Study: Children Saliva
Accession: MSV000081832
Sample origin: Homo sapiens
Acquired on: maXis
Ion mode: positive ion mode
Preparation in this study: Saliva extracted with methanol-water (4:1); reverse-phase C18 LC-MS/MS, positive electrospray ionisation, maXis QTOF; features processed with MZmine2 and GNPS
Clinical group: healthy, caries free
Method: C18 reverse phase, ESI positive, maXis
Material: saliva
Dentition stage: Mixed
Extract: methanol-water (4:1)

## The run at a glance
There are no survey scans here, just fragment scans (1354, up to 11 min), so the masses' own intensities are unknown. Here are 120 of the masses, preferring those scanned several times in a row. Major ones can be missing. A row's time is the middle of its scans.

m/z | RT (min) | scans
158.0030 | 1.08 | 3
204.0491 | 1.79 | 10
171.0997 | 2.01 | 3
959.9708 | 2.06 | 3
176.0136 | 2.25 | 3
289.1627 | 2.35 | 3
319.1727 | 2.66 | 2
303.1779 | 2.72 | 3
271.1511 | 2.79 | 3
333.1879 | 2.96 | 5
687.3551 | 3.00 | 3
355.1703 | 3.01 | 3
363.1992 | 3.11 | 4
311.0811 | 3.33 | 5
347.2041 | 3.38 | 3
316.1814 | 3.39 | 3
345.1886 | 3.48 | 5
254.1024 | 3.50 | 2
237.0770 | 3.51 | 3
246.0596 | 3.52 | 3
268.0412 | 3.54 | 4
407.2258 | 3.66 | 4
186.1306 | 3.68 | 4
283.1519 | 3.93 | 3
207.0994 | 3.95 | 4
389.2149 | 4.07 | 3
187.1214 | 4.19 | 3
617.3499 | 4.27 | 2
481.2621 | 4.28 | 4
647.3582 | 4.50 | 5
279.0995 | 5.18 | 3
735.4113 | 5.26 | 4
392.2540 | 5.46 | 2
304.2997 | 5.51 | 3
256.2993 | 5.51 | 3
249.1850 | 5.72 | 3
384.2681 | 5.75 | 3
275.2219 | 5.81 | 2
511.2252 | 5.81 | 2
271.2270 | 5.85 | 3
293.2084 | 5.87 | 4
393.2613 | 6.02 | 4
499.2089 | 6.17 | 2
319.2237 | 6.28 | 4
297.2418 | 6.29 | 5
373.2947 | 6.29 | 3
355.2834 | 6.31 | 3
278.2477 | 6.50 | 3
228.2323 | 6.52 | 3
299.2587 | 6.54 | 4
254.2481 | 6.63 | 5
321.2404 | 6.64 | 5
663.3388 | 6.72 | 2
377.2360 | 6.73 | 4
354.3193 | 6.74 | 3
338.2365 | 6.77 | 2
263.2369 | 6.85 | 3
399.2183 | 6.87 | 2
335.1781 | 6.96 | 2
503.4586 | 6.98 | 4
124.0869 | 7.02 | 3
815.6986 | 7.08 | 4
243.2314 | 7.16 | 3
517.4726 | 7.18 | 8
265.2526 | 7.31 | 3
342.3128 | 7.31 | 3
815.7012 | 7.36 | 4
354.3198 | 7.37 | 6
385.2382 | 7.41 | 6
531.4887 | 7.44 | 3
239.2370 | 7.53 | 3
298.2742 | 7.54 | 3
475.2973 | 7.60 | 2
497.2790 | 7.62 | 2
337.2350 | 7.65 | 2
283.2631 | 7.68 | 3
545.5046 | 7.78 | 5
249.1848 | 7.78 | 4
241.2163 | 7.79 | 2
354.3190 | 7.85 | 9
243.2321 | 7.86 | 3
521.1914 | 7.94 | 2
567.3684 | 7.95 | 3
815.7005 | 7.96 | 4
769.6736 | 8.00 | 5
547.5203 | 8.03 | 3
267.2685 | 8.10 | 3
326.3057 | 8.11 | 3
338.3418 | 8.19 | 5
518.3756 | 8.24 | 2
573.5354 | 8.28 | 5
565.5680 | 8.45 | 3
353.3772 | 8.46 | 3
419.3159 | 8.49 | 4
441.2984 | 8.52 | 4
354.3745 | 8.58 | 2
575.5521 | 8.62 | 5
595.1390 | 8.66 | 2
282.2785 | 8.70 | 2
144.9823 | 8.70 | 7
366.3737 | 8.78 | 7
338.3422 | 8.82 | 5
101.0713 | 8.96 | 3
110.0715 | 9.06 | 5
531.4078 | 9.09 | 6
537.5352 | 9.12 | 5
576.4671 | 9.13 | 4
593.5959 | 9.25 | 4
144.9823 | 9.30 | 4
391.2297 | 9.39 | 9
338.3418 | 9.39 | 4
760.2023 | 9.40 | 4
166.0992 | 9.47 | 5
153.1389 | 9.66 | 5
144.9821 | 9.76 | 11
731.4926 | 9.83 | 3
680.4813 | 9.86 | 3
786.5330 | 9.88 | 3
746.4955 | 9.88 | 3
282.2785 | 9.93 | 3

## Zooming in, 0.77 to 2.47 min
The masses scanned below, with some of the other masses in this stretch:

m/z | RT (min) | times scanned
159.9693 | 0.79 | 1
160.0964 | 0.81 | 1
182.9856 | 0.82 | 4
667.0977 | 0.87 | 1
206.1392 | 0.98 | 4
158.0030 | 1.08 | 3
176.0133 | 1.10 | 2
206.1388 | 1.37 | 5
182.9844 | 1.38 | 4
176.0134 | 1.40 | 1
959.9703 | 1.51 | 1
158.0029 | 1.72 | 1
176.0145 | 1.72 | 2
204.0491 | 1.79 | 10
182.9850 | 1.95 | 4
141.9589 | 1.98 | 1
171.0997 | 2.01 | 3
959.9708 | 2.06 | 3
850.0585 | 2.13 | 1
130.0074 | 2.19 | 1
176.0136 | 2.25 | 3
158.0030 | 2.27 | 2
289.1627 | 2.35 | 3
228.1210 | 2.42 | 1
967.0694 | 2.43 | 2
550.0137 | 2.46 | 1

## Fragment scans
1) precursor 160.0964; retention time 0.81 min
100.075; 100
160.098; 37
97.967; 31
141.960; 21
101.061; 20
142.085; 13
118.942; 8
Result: C7H14NO3+; most likely C7H13NO3 as [M+H]+. No structure assigned.
Ranked candidates for C7H13NO3 [M+H]+: C2:0 N-Acyl 5-aminovaleric acid, CC(=O)NCCCCC(=O)O: 0.25; other: 0.75
Annotated peaks: 160.098: C7H14NO3+ precursor; 142.085: C7H12NO2+; 100.075: C5H10NO+

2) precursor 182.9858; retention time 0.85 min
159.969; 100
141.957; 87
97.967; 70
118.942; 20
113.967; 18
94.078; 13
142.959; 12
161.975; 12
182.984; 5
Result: Reads as inorganic or metal-containing ion.

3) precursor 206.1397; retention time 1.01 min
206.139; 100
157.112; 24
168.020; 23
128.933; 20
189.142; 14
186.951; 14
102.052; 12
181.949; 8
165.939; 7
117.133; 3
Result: Ion formula probably C9H20NO4+. This scan alone may not settle the call.

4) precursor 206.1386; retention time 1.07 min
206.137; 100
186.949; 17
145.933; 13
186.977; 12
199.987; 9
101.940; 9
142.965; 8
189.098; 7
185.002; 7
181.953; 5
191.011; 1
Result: Ion formula probably C9H20NO4+. This scan alone may not settle the call.

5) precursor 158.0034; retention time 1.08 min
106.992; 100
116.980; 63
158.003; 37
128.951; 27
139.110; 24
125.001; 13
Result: Reads as inorganic or metal-containing ion. This scan alone may not settle the call.

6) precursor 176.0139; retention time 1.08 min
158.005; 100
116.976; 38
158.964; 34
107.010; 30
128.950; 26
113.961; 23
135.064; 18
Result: Reads as inorganic or metal-containing ion. This scan alone may not settle the call.

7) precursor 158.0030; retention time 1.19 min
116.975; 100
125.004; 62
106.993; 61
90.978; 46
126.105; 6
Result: Reads as inorganic or metal-containing ion. This scan alone may not settle the call.

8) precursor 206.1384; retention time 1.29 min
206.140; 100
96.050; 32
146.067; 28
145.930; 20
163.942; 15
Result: The ion is C9H20NO4+. This scan alone may not settle the call.

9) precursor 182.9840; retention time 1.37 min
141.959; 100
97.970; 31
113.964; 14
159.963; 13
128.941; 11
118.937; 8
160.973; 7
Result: Reads as inorganic or metal-containing ion.

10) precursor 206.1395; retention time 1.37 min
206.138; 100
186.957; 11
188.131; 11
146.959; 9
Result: Ion formula probably C9H20NO4+.

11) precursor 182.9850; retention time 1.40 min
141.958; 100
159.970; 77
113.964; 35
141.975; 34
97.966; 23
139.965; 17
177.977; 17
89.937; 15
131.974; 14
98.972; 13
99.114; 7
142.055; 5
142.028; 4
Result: Reads as inorganic or metal-containing ion.

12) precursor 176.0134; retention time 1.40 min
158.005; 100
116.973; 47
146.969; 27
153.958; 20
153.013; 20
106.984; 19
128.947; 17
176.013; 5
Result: Reads as iron adduct ion (FeC5H12O3+). This scan alone may not settle the call.

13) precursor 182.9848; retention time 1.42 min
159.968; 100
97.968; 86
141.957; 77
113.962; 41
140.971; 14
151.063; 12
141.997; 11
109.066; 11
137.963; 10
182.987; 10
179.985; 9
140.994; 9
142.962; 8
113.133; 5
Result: Reads as inorganic or metal-containing ion.

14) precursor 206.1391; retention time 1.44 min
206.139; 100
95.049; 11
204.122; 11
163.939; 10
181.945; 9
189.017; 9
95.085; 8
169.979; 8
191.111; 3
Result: Ion formula probably C9H20NO4+.

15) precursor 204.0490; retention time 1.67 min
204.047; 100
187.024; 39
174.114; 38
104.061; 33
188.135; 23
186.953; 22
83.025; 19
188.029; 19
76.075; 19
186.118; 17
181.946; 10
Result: Ion formula probably C8H11FNO2S+.

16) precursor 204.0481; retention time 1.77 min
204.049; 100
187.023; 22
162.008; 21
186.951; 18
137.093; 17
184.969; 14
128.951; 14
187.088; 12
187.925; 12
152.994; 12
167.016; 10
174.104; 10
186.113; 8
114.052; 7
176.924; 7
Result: The ion is C8H11FNO2S+. This scan alone may not settle the call.

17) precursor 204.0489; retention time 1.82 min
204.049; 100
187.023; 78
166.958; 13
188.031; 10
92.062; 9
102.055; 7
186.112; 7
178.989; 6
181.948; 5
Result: The ion is C8H11FNO2S+. Likely class: Benzene and substituted derivatives. This scan alone may not settle the call.
Annotated peaks: 204.049: C8H11FNO2S+ precursor; 188.031: C8H9FO2S+•; 187.023: C8H8FO2S+; 102.055: C4H8NO2+; 92.062: C7H8+•

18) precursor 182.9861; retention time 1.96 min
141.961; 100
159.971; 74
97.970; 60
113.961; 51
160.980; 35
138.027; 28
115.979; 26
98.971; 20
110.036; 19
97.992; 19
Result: Reads as inorganic or metal-containing ion.

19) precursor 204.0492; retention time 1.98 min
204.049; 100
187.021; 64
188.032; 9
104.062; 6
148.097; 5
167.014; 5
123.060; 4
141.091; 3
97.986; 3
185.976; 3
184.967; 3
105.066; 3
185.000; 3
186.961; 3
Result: The ion is C8H11FNO2S+. Likely class: Benzene and substituted derivatives. This scan alone may not settle the call.
Annotated peaks: 204.049: C8H11FNO2S+ precursor; 187.021: C8H8FO2S+; 123.060: C8H8F+

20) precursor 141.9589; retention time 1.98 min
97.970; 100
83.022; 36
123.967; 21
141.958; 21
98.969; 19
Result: Ion formula probably C4NO3S+. This ion alone may not settle the call.
Annotated peaks: 141.958: C4NO3S+ precursor; 97.970: C3NOS+

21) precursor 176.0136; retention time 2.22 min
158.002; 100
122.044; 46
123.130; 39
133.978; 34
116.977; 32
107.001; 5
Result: Reads as iron adduct ion (FeC5H12O3+). This scan alone may not settle the call.

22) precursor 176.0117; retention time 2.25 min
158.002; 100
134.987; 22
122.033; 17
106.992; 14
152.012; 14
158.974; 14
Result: Neutral losses: H2O to 158.002. Ranked ion formulas (unconfirmed): C4H6N3O3S+ 0.41. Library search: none.

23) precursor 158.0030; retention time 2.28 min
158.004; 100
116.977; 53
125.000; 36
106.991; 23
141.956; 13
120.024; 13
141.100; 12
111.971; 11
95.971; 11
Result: Reads as inorganic or metal-containing ion. This scan alone may not settle the call.

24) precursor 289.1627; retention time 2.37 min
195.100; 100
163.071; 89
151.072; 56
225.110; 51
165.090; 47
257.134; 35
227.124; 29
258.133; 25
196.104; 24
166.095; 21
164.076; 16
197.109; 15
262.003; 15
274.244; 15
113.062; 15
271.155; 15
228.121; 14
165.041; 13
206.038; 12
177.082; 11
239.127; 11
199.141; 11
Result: C10H21N6O4+; most likely C10H20N6O4 as [M+H]+. No structure assigned.
Ranked candidates for C10H20N6O4 [M+H]+: COCNc1nc(NCOC)nc(N(CO)COC)n1: 0.33; COCN(CO)c1nc(N)nc(N(COC)COC)n1: 0.23; other: 0.44
Annotated peaks: 257.134: C9H17N6O3+; 228.121: C9H16N4O3+•; 227.124: C8H15N6O2+; 195.100: C9H13N3O2+•; 165.090: C8H11N3O+•; 163.071: C5H11N2O4+

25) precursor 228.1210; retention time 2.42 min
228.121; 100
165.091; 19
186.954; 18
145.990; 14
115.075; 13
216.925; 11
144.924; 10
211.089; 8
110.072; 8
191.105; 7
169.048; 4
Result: Ion formula probably C9H19NNaO4+. This ion alone may not settle the call.

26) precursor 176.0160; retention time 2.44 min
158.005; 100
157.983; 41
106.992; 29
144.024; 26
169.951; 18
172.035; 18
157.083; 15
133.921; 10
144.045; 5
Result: Neutral losses: H2O to 158.005. Ranked ion formulas (unconfirmed): C9H6NOS+ 0.82. The first would be C9H5NOS as [M+H]+. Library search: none.

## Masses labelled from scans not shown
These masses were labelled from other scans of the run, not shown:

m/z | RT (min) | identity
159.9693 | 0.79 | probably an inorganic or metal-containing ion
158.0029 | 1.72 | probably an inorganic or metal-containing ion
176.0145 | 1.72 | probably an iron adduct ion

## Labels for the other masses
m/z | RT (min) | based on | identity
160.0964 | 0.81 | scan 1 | probably C7H13NO3 [M+H]+
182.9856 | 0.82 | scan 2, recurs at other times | probably an inorganic or metal-containing ion (perhaps background, or a peak's tail)
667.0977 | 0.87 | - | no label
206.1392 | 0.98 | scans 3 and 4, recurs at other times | tentatively C9H20NO4+ (perhaps background, or a peak's tail)
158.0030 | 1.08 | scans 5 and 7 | probably an inorganic or metal-containing ion
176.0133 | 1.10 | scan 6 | probably an inorganic or metal-containing ion
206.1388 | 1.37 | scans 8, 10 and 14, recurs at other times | probably C9H20NO4+ (perhaps background, or a peak's tail)
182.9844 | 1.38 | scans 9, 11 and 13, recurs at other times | probably an inorganic or metal-containing ion (perhaps background, or a peak's tail)
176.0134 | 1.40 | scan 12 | probably an iron adduct ion
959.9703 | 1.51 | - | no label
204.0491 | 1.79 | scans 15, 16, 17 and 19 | tentatively C8H11FNO2S+
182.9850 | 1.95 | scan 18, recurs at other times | probably an inorganic or metal-containing ion (perhaps background, or a peak's tail)
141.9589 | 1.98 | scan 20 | tentatively C4NO3S+
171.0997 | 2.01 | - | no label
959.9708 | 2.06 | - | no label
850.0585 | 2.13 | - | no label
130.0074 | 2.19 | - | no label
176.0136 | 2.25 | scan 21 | probably an iron adduct ion
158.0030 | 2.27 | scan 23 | probably an inorganic or metal-containing ion
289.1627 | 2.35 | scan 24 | probably C10H20N6O4 [M+H]+
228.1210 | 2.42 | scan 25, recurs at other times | tentatively C9H19NNaO4+ (perhaps background, or a peak's tail)
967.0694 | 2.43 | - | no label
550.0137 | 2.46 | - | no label